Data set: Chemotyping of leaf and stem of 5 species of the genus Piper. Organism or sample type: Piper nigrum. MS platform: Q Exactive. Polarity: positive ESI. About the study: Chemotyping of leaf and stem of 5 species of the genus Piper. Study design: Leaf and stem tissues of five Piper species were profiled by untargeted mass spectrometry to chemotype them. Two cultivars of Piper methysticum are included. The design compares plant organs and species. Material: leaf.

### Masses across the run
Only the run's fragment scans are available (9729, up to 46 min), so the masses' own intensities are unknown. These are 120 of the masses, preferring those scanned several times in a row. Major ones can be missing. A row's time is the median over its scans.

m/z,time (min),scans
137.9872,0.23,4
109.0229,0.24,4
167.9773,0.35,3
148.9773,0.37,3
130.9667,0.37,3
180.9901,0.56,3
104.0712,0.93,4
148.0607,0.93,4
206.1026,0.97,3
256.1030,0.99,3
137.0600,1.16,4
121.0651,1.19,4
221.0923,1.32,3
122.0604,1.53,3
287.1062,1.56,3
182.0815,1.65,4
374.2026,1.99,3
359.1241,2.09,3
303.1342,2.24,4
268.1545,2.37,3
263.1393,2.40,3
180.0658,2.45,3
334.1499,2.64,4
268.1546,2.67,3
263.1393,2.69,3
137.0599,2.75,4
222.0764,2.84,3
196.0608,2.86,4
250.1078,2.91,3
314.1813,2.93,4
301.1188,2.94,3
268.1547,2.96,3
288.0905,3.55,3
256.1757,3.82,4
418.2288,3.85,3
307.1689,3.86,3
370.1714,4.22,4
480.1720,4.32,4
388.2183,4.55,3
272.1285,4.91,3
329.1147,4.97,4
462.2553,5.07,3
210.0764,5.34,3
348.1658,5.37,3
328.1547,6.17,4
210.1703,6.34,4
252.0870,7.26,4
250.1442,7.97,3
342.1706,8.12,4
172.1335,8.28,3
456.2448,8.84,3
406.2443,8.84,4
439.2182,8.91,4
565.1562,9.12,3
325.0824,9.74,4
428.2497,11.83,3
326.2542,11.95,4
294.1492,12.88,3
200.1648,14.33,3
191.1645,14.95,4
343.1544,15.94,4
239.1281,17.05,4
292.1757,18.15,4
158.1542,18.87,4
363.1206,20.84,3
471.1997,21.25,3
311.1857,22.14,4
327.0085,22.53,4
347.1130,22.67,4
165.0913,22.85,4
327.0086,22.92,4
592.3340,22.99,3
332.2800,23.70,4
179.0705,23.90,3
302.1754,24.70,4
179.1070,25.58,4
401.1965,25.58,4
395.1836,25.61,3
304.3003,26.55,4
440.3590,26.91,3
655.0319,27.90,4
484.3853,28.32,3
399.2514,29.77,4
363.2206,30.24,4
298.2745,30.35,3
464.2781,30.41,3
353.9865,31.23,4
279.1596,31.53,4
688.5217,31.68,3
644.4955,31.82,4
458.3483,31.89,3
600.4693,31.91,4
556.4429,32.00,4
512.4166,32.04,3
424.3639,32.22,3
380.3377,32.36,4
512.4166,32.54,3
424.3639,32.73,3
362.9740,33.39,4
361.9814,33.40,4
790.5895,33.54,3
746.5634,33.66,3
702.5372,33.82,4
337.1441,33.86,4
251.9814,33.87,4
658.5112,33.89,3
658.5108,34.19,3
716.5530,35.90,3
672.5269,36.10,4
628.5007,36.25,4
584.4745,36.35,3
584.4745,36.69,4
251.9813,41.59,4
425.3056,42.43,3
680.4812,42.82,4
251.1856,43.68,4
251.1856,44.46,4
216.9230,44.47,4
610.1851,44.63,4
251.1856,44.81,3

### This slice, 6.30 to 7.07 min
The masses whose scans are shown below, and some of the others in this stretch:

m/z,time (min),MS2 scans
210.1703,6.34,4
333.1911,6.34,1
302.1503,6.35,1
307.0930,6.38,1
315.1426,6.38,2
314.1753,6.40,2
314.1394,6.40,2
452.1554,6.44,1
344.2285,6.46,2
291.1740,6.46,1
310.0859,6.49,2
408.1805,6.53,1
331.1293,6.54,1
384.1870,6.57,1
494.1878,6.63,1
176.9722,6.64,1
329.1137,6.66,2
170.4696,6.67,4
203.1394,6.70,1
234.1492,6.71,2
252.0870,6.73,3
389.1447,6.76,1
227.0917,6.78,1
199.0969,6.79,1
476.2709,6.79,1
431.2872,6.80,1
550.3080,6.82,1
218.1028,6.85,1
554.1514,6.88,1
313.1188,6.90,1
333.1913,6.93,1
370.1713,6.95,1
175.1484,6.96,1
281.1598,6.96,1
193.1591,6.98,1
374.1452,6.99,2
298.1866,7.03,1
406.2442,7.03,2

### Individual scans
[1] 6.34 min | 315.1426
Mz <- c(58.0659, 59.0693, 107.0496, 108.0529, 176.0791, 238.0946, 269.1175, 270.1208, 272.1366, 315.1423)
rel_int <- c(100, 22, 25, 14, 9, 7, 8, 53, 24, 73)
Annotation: The ion is C18H20NO4+. The selected precursor is its M+1 isotope peak. (p = 0.97)

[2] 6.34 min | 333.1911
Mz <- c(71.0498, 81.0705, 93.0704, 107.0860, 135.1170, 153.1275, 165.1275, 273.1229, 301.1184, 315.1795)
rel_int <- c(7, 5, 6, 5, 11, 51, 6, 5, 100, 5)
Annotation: Ion formula probably C16H29O7+. Much of the strong signal is not assigned to this ion.

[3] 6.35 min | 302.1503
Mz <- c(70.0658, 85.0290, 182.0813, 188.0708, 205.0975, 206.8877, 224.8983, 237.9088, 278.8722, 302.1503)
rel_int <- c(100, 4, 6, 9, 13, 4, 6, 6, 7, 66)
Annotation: Likely prolyltryptophan, O=C(O)C(Cc1c[nH]c2ccccc12)NC(=O)C1CCCN1 or a close isomer (C16H19N3O3, [M+H]+). (p = 0.74). Likely class: Carboxylic acids and derivatives.
Assigned peaks: 302.1503 = C16H20N3O3+ precursor; 205.0975 = C11H13N2O2+ (C5H7NO lost); 188.0708 = C11H10NO2+ (C5H10N2O lost); 182.0813 = C9H12NO3+ (C7H8N2 lost); 70.0658 = C4H8N+

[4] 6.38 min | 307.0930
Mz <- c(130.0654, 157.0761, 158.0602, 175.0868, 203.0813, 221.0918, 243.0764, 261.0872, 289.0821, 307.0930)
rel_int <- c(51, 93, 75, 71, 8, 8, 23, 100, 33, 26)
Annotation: Ion C14H15N2O6+, likely [M+H]+ of C14H14N2O6; structure open. (p = 0.98).
Assigned peaks: 307.0930 = C14H15N2O6+ precursor; 289.0821 = C14H13N2O5+ (H2O lost); 261.0872 = C13H13N2O4+ (CH2O2 lost); 243.0764 = C13H11N2O3+ (CH2O2 + H2O lost); 221.0918 = C11H13N2O3+ (C3H2O3 lost); 203.0813 = C11H11N2O2+ (C3H4O4 lost); 175.0868 = C10H11N2O+ (C4H4O5 lost); 158.0602 = C10H8NO+ (C4H7NO5 lost); 157.0761 = C10H9N2+ (C4H6O6 lost); 130.0654 = C9H8N+ (C5H7NO6 lost)

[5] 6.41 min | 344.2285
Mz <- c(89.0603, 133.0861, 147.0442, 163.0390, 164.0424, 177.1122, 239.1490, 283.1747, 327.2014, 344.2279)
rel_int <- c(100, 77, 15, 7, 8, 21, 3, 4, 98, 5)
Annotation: C14H30O8, seen as [M+NH4]+; assigned to heptaethylene glycol, OCCOCCOCCOCCOCCOCCOCCO. (p = 0.94). Likely class: Organooxygen compounds.
Assigned peaks: 344.2279 = C14H34NO8+ precursor; 327.2014 = C14H31O8+ (NH3 lost); 177.1122 = C8H17O4+ (*CCOCCOCCOCCO); 147.0442 = C9H7O2+; 133.0861 = C6H13O3+ (*CCOCCOCCO); 89.0603 = C4H9O2+ (*CCOCCO)
Chance of each structure for C14H30O8 [M+NH4]+: heptaethylene glycol, OCCOCCOCCOCCOCCOCCOCCO (94%); not listed (6%)

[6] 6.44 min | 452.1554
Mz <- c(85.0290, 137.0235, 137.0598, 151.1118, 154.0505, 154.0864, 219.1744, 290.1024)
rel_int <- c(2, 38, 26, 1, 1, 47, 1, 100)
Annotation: Ion C21H26NO10+, likely [M+H]+ of C21H25NO10; structure open. (p = 0.99). Likely class: Organooxygen compounds.
Assigned peaks: 290.1024 = C15H16NO5+ (C6H10O5 lost); 154.0864 = C8H12NO2+; 137.0598 = C8H9O2+; 137.0235 = C7H5O3+

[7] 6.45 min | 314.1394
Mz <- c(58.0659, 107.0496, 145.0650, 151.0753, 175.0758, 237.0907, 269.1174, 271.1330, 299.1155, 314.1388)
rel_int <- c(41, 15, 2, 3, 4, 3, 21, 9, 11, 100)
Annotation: The ion is C18H20NO4+. (p = 0.99).
Assigned peaks: 314.1388 = C18H20NO4+ precursor; 299.1155 = C17H17NO4+•; 271.1330 = C17H19O3+ (HNCO lost); 269.1174 = C17H17O3+ (CH3NO lost); 237.0907 = C16H13O2+ (C2H7NO2 lost); 175.0758 = C11H11O2+ (C7H9NO2 lost); 151.0753 = C9H11O2+ (C9H9NO2 lost); 145.0650 = C10H9O+ (C8H11NO3 lost); 107.0496 = C7H7O+; 58.0659 = C3H8N+

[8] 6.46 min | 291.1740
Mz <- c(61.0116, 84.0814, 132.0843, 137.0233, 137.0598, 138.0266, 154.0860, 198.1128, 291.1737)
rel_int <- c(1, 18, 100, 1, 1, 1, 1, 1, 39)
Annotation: Ion C13H27N2O3S+, likely [M+H]+ of C13H26N2O3S; structure open. (p = 1.00). Likely class: Carboxylic acids and derivatives.
Assigned peaks: 291.1737 = C13H27N2O3S+ precursor; 132.0843 = C6H14NS+ (C7H13NO3 lost); 84.0814 = C5H10N+

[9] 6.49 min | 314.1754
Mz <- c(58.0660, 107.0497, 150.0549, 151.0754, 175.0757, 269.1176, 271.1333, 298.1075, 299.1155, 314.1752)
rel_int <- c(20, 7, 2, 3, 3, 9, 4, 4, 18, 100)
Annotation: Ion C19H24NO3+, likely [M]+ of C19H24NO3; structure open. (p = 0.96). Likely class: Isoquinolines and derivatives.
Assigned peaks: 314.1752 = C19H24NO3+ precursor; 271.1333 = C17H19O3+ (C2H5N lost); 269.1176 = C17H17O3+ (C2H7N lost); 175.0757 = C11H11O2+ (C8H13NO lost); 151.0754 = C9H11O2+ (C10H13NO lost); 150.0549 = C8H8NO2+ (C11H16O lost); 107.0497 = C7H7O+; 58.0660 = C3H8N+
Chance of each structure for C19H24NO3 [M]+: Oblongine, COc1ccc2c(c1O)C(Cc1ccc(O)cc1)[N+](C)(C)CC2 (8%); Lotusine, COc1cc2c(cc1O)CC[N+](C)(C)C2Cc1ccc(O)cc1 (8%); not listed (84%)

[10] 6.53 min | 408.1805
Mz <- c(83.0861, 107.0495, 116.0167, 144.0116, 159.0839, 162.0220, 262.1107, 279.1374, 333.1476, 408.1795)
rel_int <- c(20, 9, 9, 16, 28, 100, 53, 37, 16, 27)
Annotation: Ion C16H30N3O7S+, likely [M+H]+ of C16H29N3O7S; structure open. (p = 0.99). Likely class: Carboxylic acids and derivatives.
Assigned peaks: 408.1795 = C16H30N3O7S+ precursor; 279.1374 = C11H23N2O4S+ (C5H7NO3 lost); 262.1107 = C11H20NO4S+ (C5H10N2O3 lost); 162.0220 = C5H8NO3S+; 159.0839 = C8H15OS+; 144.0116 = C5H6NO2S+; 116.0167 = C4H6NOS+; 107.0495 = C7H7O+; 83.0861 = C6H11+

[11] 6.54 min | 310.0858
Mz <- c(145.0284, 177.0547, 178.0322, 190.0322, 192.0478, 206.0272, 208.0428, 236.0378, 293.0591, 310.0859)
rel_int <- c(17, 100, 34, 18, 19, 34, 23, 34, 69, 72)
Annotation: Ion C13H16N3O4S+, likely [M+H]+ of C13H15N3O4S; structure open. (p = 0.84). Likely class: Carboxylic acids and derivatives.
Assigned peaks: 310.0859 = C13H16N3O4S+ precursor; 293.0591 = C13H13N2O4S+ (NH3 lost); 236.0378 = C11H10NO3S+ (C2H6N2O lost); 208.0428 = C10H10NO2S+ (C3H6N2O2 lost); 206.0272 = C10H8NO2S+ (C3H8N2O2 lost); 192.0478 = C10H10NOS+ (C3H6N2O3 lost); 190.0322 = C10H8NOS+ (C3H8N2O3 lost); 178.0322 = C9H8NOS+ (C4H8N2O3 lost); 177.0547 = C10H9O3+ (C3H7N3OS lost); 145.0284 = C9H5O2+ (C4H11N3O2S lost)
Chance of each structure for C13H15N3O4S [M+H]+: NC(Cc1cc(O)c2c(c1)SC=CN2)C(=O)NCC(=O)O (in silico) (7%); NC(C1=NC(C(=O)NCC(=O)O)CS1)c1ccc(O)cc1 (in silico) (3%); not listed (90%)

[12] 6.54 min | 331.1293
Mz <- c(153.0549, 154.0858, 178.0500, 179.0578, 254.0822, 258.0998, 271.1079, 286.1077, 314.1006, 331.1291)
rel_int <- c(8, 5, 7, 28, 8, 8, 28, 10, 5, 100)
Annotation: Ion formula probably C17H19N2O5+. (p = 0.70).
Assigned peaks: 331.1291 = C17H19N2O5+ precursor; 286.1077 = C16H16NO4+ (CH3NO lost); 271.1079 = C15H15N2O3+ (C2H4O2 lost); 258.0998 = C14H14N2O3+•; 254.0822 = C15H12NO3+ (C2H7NO2 lost); 179.0578 = C9H9NO3+•; 178.0500 = C9H8NO3+ (C8H11NO2 lost); 154.0858 = C8H12NO2+ (C9H7NO3 lost); 153.0549 = C8H9O3+ (C9H10N2O2 lost)
Chance of each structure for C17H18N2O5 [M+H]+: Penipyridone E, CC(=O)OC(c1ccccc1)c1cc(=O)c(C(N)=O)cn1CCO (11%); not listed (89%)

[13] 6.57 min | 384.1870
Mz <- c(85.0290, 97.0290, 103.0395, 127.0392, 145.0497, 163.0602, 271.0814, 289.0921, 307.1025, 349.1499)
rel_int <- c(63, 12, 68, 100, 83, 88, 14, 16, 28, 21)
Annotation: Ion C15H30NO10+, likely [M+NH4]+ of C15H26O10; structure open. (p = 1.00). Likely class: Saccharolipids.
Assigned peaks: 349.1499 = C15H25O9+ (H2O + NH3 lost); 307.1025 = C12H19O9+; 289.0921 = C12H17O8+; 271.0814 = C12H15O7+; 163.0602 = C6H11O5+; 145.0497 = C6H9O4+; 127.0392 = C6H7O3+; 103.0395 = C4H7O3+; 97.0290 = C5H5O2+; 85.0290 = C4H5O2+
Chance of each structure for C15H26O10 [M+NH4]+: CC(C)OC1OC(COC(=O)CC(C)(O)CC(=O)O)C(O)C(O)C1O (11%); CC(C)OC1OC(CO)C(OC(=O)CC(C)(O)CC(=O)O)C(O)C1O (11%); not listed (78%)

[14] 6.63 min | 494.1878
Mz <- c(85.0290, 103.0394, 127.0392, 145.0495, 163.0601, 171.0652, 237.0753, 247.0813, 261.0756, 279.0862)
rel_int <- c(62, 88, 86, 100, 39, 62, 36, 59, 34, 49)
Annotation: Ion C20H32NO13+, likely [M+NH4]+ of C20H28O13; structure open. (p = 0.98).
Assigned peaks: 261.0756 = C14H13O5+; 247.0813 = C10H15O7+; 237.0753 = C12H13O5+; 171.0652 = C8H11O4+; 163.0601 = C6H11O5+; 145.0495 = C6H9O4+; 127.0392 = C6H7O3+; 103.0394 = C4H7O3+; 85.0290 = C4H5O2+

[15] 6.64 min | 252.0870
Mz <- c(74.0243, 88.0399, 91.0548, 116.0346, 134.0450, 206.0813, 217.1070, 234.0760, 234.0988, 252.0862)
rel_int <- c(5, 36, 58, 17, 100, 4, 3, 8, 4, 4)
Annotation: Phenylacetylaspartic acid, C12H13NO5, [M+H]+, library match (level 2). SMILES c1cccc(CC(=O)NC(CC(=O)O)C(=O)O)c1 Regioisomers cannot be ruled out by MS2. (Organic acids and derivatives / Carboxylic acids and derivatives).
Assigned peaks: 252.0862 = C12H14NO5+ precursor; 234.0760 = C12H12NO4+ (H2O lost); 206.0813 = C11H12NO3+ (CH2O2 lost); 134.0450 = C4H8NO4+ (*NC(CC(=O)O)C(=O)O); 116.0346 = C4H6NO3+ (C8H8O2 lost); 91.0548 = C7H7+ benzyl/tropylium; 88.0399 = C3H6NO2+ (C9H8O3 lost); 74.0243 = C2H4NO2+ (C10H10O3 lost)

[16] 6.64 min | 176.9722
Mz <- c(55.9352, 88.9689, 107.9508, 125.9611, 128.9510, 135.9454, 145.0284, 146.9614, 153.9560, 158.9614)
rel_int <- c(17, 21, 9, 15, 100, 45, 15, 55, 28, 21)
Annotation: Likely inorganic or metal-containing ion. (p = 0.80)

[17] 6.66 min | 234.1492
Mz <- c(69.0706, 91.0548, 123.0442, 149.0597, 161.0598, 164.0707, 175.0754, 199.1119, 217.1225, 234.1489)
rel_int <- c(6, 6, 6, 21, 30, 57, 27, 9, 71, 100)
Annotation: The ion is C14H20NO2+. (p = 1.00).
Assigned peaks: 234.1489 = C14H20NO2+ precursor; 217.1225 = C14H17O2+ (NH3 lost); 199.1119 = C14H15O+ (H2O + NH3 lost); 175.0754 = C11H11O2+ (C3H9N lost); 164.0707 = C9H10NO2+ (C5H10 lost); 161.0598 = C10H9O2+ (C4H11N lost); 149.0597 = C9H9O2+ (C5H11N lost); 123.0442 = C7H7O2+ (C7H13N lost); 91.0548 = C7H7+ (C7H13NO2 lost); 69.0706 = C5H9+ (C9H11NO2 lost)

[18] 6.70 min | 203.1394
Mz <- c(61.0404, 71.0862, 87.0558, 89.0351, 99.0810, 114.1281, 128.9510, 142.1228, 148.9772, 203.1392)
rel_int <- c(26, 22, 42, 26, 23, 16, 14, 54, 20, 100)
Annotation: The ion is C9H19N2O3+. (p = 1.00).
Assigned peaks: 203.1392 = C9H19N2O3+ precursor; 142.1228 = C8H16NO+ (CH3NO2 lost); 114.1281 = C7H16N+ (C2H3NO3 lost); 99.0810 = C6H11O+ (C3H8N2O2 lost); 89.0351 = C2H5N2O2+ (C7H14O lost); 87.0558 = C3H7N2O+ (C6H12O2 lost); 71.0862 = C5H11+ (C4H8N2O3 lost)

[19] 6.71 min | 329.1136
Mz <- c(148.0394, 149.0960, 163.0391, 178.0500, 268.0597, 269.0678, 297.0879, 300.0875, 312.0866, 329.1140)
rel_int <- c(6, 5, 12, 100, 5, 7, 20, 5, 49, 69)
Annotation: The ion is C17H17N2O5+. (p = 0.91).
Assigned peaks: 329.1140 = C17H17N2O5+ precursor; 312.0866 = C17H14NO5+ (NH3 lost); 300.0875 = C16H14NO5+ (CH3N lost); 297.0879 = C16H13N2O4+ (CH4O lost); 178.0500 = C9H8NO3+ (C8H9NO2 lost); 163.0391 = C9H7O3+ (C8H10N2O2 lost); 149.0960 = C10H13O+ (C7H4N2O4 lost); 148.0394 = C8H6NO2+ (C9H11NO3 lost)

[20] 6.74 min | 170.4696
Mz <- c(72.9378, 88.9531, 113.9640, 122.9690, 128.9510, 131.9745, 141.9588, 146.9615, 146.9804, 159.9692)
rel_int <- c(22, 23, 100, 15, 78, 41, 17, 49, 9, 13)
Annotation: Likely inorganic or metal-containing ion. (p = 0.80)

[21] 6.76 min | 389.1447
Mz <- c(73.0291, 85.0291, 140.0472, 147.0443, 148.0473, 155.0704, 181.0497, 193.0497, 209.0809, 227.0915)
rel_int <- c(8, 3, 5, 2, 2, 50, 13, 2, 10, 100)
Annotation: Tentatively COc1cc(C(=O)CCOC2OC(CO)C(O)C(O)C2O)cc(OC)c1O or a related isomer (C17H24O10, [M+H]+). (p = 0.51).
Assigned peaks: 227.0915 = C11H15O5+ (C6H10O5 lost); 209.0809 = C11H13O4+ (C6H12O6 lost); 181.0497 = C9H9O4+; 155.0704 = C8H11O3+; 73.0291 = C3H5O2+
Chance of each structure for C17H24O10 [M+H]+: COc1cc(C(=O)CCOC2OC(CO)C(O)C(O)C2O)cc(OC)c1O (21%); not listed (79%)

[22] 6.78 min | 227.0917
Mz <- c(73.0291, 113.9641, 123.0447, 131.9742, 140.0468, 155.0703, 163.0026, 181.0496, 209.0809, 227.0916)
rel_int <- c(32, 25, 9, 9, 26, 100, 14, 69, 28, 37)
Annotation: Likely COc1cc(C(=O)CCO)cc(OC)c1O (C11H14O5, [M+H]+). (p = 0.72). Likely class: Organooxygen compounds.
Assigned peaks: 227.0916 = C11H15O5+ precursor; 209.0809 = C11H13O4+ (H2O lost); 181.0496 = C9H9O4+ (C2H6O lost); 155.0703 = C8H11O3+ (*c1cc(OC)c(O)c(OC)c1); 140.0468 = C7H8O3+•; 123.0447 = C7H7O2+ (C4H8O3 lost); 73.0291 = C3H5O2+ (C8H10O3 lost)
Chance of each structure for C11H14O5 [M+H]+: COc1cc(C(=O)CCO)cc(OC)c1O (72%); not listed (28%)

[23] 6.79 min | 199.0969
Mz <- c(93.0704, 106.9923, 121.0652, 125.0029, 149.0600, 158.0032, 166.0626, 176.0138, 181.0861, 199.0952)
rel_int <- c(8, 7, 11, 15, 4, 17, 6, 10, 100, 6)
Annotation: Ion C10H15O4+, likely [M+H]+ of C10H14O4; structure open. (p = 0.95). Likely class: Phenols.
Assigned peaks: 199.0952 = C10H15O4+ precursor; 181.0861 = C10H13O3+ (H2O lost); 121.0652 = C8H9O+ (C2H6O3 lost); 93.0704 = C7H9+ (C3H6O4 lost)

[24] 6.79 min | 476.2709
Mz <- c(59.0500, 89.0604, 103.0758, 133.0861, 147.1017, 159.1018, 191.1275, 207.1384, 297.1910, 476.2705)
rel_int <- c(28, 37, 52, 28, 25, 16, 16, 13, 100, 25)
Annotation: Fragments with one fitting formula: 159.1018 C8H15O3+, 147.1017 C7H15O3+, 133.0861 C6H13O3+, 103.0758 C5H11O2+, 89.0604 C4H9O2+. Commonly read as 133.0861 (polyethylene glycol unit), 89.0604 (polyethylene glycol unit), though other structures fit. Tentative formulas, best first: C19H42NO12+, score 0.46. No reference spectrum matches.

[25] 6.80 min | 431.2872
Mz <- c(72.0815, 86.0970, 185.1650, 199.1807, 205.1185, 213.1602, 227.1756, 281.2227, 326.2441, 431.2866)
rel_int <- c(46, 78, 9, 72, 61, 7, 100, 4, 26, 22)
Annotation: Ion C20H39N4O6+, likely [M+H]+ of C20H38N4O6; structure open. (p = 1.00). Likely class: Polypeptides.
Assigned peaks: 431.2866 = C20H39N4O6+ precursor; 326.2441 = C17H32N3O3+ (C3H7NO3 lost); 281.2227 = C16H29N2O2+ (C4H10N2O4 lost); 227.1756 = C12H23N2O2+; 213.1602 = C11H21N2O2+; 205.1185 = C8H17N2O4+; 199.1807 = C11H23N2O+; 185.1650 = C10H21N2O+; 86.0970 = C5H12N+; 72.0815 = C4H10N+

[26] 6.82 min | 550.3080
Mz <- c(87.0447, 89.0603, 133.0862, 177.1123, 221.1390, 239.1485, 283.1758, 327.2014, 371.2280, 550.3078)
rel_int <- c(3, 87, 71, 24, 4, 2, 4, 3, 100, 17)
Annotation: Ion C22H48NO14+, likely [M+NH4]+ of C22H44O14; structure open. (p = 0.99). Likely class: Organooxygen compounds.
Assigned peaks: 550.3078 = C22H48NO14+ precursor; 371.2280 = C16H35O9+ (C6H13NO5 lost); 177.1123 = C8H17O4+; 133.0862 = C6H13O3+; 89.0603 = C4H9O2+
Chance of each structure for C22H44O14 [M+NH4]+: OCCOCCOCCOCCOCCOCCOCCOCCOC1OC(CO)C(O)C(O)C1O (in silico) (20%); not listed (80%)

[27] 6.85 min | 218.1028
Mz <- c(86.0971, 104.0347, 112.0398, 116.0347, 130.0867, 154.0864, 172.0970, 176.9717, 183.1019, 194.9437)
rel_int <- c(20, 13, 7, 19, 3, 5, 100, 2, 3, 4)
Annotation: Ion C9H16NO5+, likely [M+H]+ of C9H15NO5; structure open. (p = 0.99). Likely class: Carboxylic acids and derivatives.
Assigned peaks: 172.0970 = C8H14NO3+ (CH2O2 lost); 154.0864 = C8H12NO2+ (CH2O2 + H2O lost); 116.0347 = C4H6NO3+ (C5H10O2 lost); 112.0398 = C5H6NO2+ (C4H10O3 lost); 104.0347 = C3H6NO3+ (C6H10O2 lost); 86.0971 = C5H12N+ (C4H4O5 lost)
Chance of each structure for C9H15NO5 [M+H]+: 2-[(2-carboxyacetyl)amino]-4-methylpentanoic acid, CC(C)CC(NC(=O)CC(=O)O)C(=O)O (in silico) (20%); not listed (80%)

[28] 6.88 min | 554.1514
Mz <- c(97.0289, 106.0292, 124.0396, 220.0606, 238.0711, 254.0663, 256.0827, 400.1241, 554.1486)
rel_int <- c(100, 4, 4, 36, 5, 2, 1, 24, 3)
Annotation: The ion is C24H28NO14+. (p = 0.99). Likely class: Organooxygen compounds.
Assigned peaks: 554.1486 = C24H28NO14+ precursor; 400.1241 = C17H22NO10+ (C7H6O4 lost); 238.0711 = C11H12NO5+; 220.0606 = C11H10NO4+; 106.0292 = C6H4NO+; 97.0289 = C5H5O2+

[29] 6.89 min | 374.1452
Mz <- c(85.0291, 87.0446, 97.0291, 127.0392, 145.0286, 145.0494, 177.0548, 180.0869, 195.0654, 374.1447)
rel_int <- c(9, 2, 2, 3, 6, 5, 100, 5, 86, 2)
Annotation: Ion C16H24NO9+, likely [M+NH4]+ of C16H20O9; structure open. (p = 0.99). Likely class: Organooxygen compounds.
Assigned peaks: 374.1447 = C16H24NO9+ precursor; 195.0654 = C10H11O4+ (C6H13NO5 lost); 180.0869 = C6H14NO5+ (C10H10O4 lost); 177.0548 = C10H9O3+ (C6H15NO6 lost); 145.0494 = C6H9O4+; 145.0286 = C9H5O2+; 85.0291 = C4H5O2+
Chance of each structure for C16H20O9 [M+NH4]+: COc1cc(C=CC(=O)O)ccc1OC1OC(CO)C(O)C(O)C1O (45%); Feruloyl Hexoside, COc1cc(C=CC(=O)OC2OC(CO)C(O)C(O)C2O)ccc1O (12%); COc1ccc(C=CC(=O)O)cc1OC1OC(CO)C(O)C(O)C1O (4%); not listed (39%)

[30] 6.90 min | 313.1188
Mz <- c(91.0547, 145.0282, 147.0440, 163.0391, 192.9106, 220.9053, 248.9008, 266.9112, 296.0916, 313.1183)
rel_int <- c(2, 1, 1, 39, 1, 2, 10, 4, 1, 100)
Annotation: Ion C17H17N2O4+, likely [M+H]+ of C17H16N2O4; structure open. (p = 0.87).
Assigned peaks: 313.1183 = C17H17N2O4+ precursor; 163.0391 = C9H7O3+ (C8H10N2O lost); 91.0547 = C7H7+

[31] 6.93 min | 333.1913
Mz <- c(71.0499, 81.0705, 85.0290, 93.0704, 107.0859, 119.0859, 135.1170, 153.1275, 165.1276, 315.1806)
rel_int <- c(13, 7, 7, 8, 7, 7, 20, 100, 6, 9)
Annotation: Ion C16H29O7+, likely [M+H]+ of C16H28O7; structure open. (p = 0.83).
Assigned peaks: 315.1806 = C16H27O6+ (H2O lost); 165.1276 = C11H17O+ (C5H12O6 lost); 153.1275 = C10H17O+ (C6H12O6 lost); 135.1170 = C10H15+ (C6H14O7 lost); 119.0859 = C9H11+; 107.0859 = C8H11+; 93.0704 = C7H9+; 85.0290 = C4H5O2+; 81.0705 = C6H9+; 71.0499 = C4H7O+

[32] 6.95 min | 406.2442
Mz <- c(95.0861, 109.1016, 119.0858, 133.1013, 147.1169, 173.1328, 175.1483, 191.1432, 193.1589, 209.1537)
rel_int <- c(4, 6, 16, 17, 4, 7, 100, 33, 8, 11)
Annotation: Ion C19H36NO8+, likely [M+NH4]+ of C19H32O8; structure open. (p = 0.98).
Assigned peaks: 209.1537 = C13H21O2+ (C6H15NO6 lost); 193.1589 = C13H21O+; 191.1432 = C13H19O+; 175.1483 = C13H19+; 173.1328 = C13H17+; 147.1169 = C11H15+; 133.1013 = C10H13+; 119.0858 = C9H11+; 109.1016 = C8H13+

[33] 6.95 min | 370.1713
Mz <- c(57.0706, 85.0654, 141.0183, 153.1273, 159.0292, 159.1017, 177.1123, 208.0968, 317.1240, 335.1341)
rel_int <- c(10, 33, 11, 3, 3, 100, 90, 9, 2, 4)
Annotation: Ion C14H28NO10+, likely [M+NH4]+ of C14H24O10; structure open. (p = 0.99).
Assigned peaks: 335.1341 = C14H23O9+ (H2O + NH3 lost); 208.0968 = C11H14NO3+; 177.1123 = C8H17O4+ (C6H11NO6 lost); 159.1017 = C8H15O3+; 141.0183 = C6H5O4+; 85.0654 = C5H9O+; 57.0706 = C4H9+

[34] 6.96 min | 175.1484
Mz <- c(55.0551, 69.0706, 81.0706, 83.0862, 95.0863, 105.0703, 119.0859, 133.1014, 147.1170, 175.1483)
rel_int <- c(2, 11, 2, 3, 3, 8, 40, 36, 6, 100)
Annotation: The ion is C13H19+. (p = 1.00).
Assigned peaks: 175.1483 = C13H19+ precursor; 147.1170 = C11H15+ (C2H4 lost); 133.1014 = C10H13+ (C3H6 lost); 119.0859 = C9H11+ (C4H8 lost); 105.0703 = C8H9+ (C5H10 lost); 95.0863 = C7H11+ (C6H8 lost); 83.0862 = C6H11+ (C7H8 lost); 81.0706 = C6H9+ (C7H10 lost); 69.0706 = C5H9+ (C8H10 lost); 55.0551 = C4H7+ (C9H12 lost)
Chance of each structure for C13H20O [M+H-H2O]+: 2,5,5-trimethyl-1,3,6,7-tetrahydronaphthalen-2-ol, CC1(O)CC=C2C(=CCCC2(C)C)C1 (12%); CC1=CC2=CC(O)CC(C)(C)C2CC1 (in silico) (3%); not listed (85%)

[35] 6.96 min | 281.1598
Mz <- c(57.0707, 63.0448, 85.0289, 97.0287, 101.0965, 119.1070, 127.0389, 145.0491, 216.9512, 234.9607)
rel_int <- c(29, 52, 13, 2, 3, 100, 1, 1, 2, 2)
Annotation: Ion C12H25O7+, likely [M+H]+ of C12H24O7; structure open. (p = 0.99). Likely class: Organooxygen compounds.
Assigned peaks: 119.1070 = C6H15O2+ (C6H10O5 lost); 85.0289 = C4H5O2+; 63.0448 = C2H7O2+; 57.0707 = C4H9+
Chance of each structure for C12H24O7 [M+H]+: 2-(2-butoxyethoxy)-6-(hydroxymethyl)oxane-3,4,5-triol, CCCCOCCOC1OC(CO)C(O)C(O)C1O (in silico) (22%); not listed (78%)

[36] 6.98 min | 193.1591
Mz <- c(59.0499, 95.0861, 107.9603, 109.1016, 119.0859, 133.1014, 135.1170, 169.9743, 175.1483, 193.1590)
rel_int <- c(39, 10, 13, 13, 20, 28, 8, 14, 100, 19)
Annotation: The ion is C13H21O+. (p = 0.99).
Assigned peaks: 193.1590 = C13H21O+ precursor; 175.1483 = C13H19+ (H2O lost); 135.1170 = C10H15+ (C3H6O lost); 133.1014 = C10H13+ (C3H8O lost); 119.0859 = C9H11+ (C4H10O lost); 109.1016 = C8H13+ (C5H8O lost); 95.0861 = C7H11+ (C6H10O lost); 59.0499 = C3H7O+ (C10H14 lost)
Chance of each structure for C13H20O [M+H]+: Edulan II, CC1CC=C2C(C)(C)CC=CC2(C)O1 (5%); Ionone, CC(=O)C=CC1C(C)=CCCC1(C)C (4%); 2,5,5-trimethyl-1,3,6,7-tetrahydronaphthalen-2-ol, CC1(O)CC=C2C(=CCCC2(C)C)C1 (3%); not listed (88%)

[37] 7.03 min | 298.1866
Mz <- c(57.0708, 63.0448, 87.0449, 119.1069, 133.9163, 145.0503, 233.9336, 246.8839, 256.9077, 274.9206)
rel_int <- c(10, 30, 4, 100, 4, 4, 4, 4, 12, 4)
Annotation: Comes out with scan 35, and together they fit one molecule, C12H24O7, as [M+H]+ there and [M+NH4]+ here. So this ion is probably C12H28NO7+.
Assigned peaks: 119.1069 = C6H15O2+ (C6H13NO5 lost); 87.0449 = C4H7O2+; 63.0448 = C2H7O2+; 57.0708 = C4H9+
Chance of each structure for C12H24O7 [M+NH4]+: 2-(2-butoxyethoxy)-6-(hydroxymethyl)oxane-3,4,5-triol, CCCCOCCOC1OC(CO)C(O)C(O)C1O (in silico) (19%); not listed (81%)

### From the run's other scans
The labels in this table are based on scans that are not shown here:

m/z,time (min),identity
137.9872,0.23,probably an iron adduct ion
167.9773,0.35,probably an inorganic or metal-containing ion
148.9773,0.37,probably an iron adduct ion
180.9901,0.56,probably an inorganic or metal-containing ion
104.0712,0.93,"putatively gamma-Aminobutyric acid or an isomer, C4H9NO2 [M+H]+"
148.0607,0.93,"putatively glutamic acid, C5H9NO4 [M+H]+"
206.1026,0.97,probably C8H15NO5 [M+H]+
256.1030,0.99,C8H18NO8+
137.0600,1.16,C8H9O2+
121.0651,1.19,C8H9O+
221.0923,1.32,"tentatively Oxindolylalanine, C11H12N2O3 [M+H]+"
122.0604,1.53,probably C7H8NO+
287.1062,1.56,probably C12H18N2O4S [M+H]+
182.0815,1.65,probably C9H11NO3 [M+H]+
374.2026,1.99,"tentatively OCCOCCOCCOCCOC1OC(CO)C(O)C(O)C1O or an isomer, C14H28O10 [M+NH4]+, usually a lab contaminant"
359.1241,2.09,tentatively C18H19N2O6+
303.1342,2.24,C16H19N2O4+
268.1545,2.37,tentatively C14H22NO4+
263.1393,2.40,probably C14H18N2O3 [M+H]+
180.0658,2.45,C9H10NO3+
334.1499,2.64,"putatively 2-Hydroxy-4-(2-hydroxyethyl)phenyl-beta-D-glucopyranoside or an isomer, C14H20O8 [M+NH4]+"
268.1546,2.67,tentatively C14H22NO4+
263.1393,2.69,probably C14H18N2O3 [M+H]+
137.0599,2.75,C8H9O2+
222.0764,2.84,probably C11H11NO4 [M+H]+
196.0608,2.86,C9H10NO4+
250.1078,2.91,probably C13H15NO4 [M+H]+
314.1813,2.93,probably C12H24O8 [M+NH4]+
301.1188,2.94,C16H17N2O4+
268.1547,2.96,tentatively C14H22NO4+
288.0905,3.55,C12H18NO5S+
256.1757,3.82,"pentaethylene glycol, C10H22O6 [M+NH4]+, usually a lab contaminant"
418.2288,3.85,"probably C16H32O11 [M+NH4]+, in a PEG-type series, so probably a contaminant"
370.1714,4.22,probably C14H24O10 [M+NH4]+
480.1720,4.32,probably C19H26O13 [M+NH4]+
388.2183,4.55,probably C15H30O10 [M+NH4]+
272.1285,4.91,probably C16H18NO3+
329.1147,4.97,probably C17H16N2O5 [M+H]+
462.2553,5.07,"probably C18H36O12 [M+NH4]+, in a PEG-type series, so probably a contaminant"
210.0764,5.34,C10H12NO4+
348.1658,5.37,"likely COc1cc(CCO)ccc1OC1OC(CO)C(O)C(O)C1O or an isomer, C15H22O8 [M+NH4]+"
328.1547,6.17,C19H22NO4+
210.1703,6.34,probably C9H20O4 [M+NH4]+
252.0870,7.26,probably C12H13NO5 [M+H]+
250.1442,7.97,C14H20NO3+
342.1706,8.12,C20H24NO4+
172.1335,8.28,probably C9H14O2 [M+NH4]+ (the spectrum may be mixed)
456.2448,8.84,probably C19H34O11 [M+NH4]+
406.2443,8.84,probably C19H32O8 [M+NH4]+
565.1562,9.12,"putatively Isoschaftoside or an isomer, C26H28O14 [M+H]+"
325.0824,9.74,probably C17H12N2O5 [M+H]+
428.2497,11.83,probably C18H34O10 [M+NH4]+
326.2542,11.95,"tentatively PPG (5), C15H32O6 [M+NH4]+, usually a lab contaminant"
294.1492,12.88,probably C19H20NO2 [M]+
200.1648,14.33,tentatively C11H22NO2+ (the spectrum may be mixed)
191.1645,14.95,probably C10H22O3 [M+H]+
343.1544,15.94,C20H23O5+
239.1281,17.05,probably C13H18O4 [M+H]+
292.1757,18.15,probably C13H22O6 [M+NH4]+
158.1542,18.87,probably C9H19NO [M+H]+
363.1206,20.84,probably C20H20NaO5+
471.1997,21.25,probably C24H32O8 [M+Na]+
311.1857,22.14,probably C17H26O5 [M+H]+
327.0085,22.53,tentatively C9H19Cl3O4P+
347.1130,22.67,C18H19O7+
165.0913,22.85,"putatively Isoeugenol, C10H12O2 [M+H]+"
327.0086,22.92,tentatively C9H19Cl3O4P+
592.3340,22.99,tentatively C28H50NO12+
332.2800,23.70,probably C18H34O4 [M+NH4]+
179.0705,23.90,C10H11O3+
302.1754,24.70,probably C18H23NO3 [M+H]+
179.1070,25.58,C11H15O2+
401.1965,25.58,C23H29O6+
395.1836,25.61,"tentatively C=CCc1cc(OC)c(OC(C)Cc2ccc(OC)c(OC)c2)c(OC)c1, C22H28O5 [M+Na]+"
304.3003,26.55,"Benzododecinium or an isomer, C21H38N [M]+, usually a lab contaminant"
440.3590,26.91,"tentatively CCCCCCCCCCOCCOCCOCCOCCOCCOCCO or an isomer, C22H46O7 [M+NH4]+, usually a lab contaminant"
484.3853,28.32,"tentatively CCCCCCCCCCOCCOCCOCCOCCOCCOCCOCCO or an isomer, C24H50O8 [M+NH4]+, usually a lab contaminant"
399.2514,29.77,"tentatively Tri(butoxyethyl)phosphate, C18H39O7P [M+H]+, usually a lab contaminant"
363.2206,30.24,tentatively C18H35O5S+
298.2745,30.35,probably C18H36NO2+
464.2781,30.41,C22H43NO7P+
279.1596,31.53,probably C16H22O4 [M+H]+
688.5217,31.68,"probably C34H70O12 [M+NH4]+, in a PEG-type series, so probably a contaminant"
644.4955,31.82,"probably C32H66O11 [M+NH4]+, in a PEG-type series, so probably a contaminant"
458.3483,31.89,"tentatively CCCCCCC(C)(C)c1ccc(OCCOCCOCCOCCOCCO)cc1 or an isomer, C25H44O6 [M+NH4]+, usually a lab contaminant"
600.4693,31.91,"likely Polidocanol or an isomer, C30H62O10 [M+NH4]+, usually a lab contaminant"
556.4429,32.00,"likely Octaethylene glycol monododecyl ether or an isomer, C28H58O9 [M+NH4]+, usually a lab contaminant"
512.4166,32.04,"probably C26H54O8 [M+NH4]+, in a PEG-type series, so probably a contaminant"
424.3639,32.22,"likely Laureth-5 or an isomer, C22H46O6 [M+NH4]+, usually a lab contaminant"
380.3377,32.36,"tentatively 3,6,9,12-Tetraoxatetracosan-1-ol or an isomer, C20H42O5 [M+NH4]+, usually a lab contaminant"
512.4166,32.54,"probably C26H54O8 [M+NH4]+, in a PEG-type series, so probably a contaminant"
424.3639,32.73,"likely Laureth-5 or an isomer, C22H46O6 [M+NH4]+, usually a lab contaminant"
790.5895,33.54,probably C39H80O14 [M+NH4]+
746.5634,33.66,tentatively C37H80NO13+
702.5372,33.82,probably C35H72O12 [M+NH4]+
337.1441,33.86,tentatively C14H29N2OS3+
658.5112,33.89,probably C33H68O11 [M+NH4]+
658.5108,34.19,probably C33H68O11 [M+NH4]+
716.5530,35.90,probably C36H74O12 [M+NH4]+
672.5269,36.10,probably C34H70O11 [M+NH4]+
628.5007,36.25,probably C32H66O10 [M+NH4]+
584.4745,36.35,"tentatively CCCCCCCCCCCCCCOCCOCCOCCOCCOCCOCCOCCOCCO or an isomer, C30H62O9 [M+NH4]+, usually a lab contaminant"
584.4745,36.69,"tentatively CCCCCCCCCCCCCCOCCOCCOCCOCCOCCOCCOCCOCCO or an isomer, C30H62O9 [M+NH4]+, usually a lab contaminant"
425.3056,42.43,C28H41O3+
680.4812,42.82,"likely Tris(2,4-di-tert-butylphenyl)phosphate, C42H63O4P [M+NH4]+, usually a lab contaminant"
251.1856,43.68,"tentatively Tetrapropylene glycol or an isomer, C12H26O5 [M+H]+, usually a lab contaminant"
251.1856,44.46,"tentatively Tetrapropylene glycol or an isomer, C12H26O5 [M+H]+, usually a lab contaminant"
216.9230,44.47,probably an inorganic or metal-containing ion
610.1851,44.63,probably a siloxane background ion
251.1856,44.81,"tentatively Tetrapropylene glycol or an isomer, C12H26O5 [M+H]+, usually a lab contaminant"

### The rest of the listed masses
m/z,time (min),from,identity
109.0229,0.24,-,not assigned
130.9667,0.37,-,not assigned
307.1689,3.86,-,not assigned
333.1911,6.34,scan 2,tentatively C16H29O7+ (the spectrum may be mixed)
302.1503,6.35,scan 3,"likely prolyltryptophan or an isomer, C16H19N3O3 [M+H]+"
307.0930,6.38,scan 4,probably C14H14N2O6 [M+H]+
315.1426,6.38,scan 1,perhaps an isotope peak of C18H20NO4+
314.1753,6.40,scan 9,probably C19H24NO3 [M]+
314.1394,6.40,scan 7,C18H20NO4+
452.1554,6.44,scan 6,probably C21H25NO10 [M+H]+
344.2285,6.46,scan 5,"heptaethylene glycol, C14H30O8 [M+NH4]+, usually a lab contaminant"
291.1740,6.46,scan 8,probably C13H26N2O3S [M+H]+
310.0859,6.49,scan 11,probably C13H15N3O4S [M+H]+
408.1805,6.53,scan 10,probably C16H29N3O7S [M+H]+
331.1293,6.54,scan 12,tentatively C17H19N2O5+
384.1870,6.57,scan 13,probably C15H26O10 [M+NH4]+
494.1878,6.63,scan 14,probably C20H28O13 [M+NH4]+
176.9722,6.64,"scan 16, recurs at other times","probably an inorganic or metal-containing ion (perhaps background, or a peak's tail)"
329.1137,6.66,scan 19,C17H17N2O5+
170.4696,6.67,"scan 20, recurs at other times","probably an inorganic or metal-containing ion (perhaps background, or a peak's tail)"
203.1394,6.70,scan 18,C9H19N2O3+
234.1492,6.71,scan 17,C14H20NO2+
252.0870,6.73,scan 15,"putatively Phenylacetylaspartic acid, C12H13NO5 [M+H]+"
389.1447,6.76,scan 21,"tentatively COc1cc(C(=O)CCOC2OC(CO)C(O)C(O)C2O)cc(OC)c1O or an isomer, C17H24O10 [M+H]+"
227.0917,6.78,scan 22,"likely COc1cc(C(=O)CCO)cc(OC)c1O, C11H14O5 [M+H]+"
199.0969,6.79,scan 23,probably C10H14O4 [M+H]+
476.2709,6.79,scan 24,not assigned
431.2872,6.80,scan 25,probably C20H38N4O6 [M+H]+
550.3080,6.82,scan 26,"probably C22H44O14 [M+NH4]+, in a PEG-type series, so probably a contaminant"
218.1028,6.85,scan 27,probably C9H15NO5 [M+H]+
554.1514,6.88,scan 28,C24H28NO14+
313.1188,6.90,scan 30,probably C17H16N2O4 [M+H]+
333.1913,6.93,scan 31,probably C16H28O7 [M+H]+
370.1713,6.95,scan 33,probably C14H24O10 [M+NH4]+
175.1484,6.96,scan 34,C13H19+
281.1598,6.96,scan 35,probably C12H24O7 [M+H]+
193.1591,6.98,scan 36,C13H21O+
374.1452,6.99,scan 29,probably C16H20O9 [M+NH4]+
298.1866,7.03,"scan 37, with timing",probably [M+NH4]+ of the molecule that gives 281.1598 (C12H24O7)
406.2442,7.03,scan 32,probably C19H32O8 [M+NH4]+
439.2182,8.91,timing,probably [M+H]+ of the molecule that gives 456.2448 (C19H34O11)
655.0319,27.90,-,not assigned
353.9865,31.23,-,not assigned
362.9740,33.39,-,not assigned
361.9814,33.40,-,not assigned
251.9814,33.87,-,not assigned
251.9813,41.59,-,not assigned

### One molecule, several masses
- At 6.96 min, 2 masses probably come from one molecule, C12H24O7: 281.1598 [M+H]+ and 298.1866 [M+NH4]+.
- At 8.84 min, 2 masses probably come from one molecule, C19H34O11: 456.2448 [M+NH4]+ and 439.2182 [M+H]+.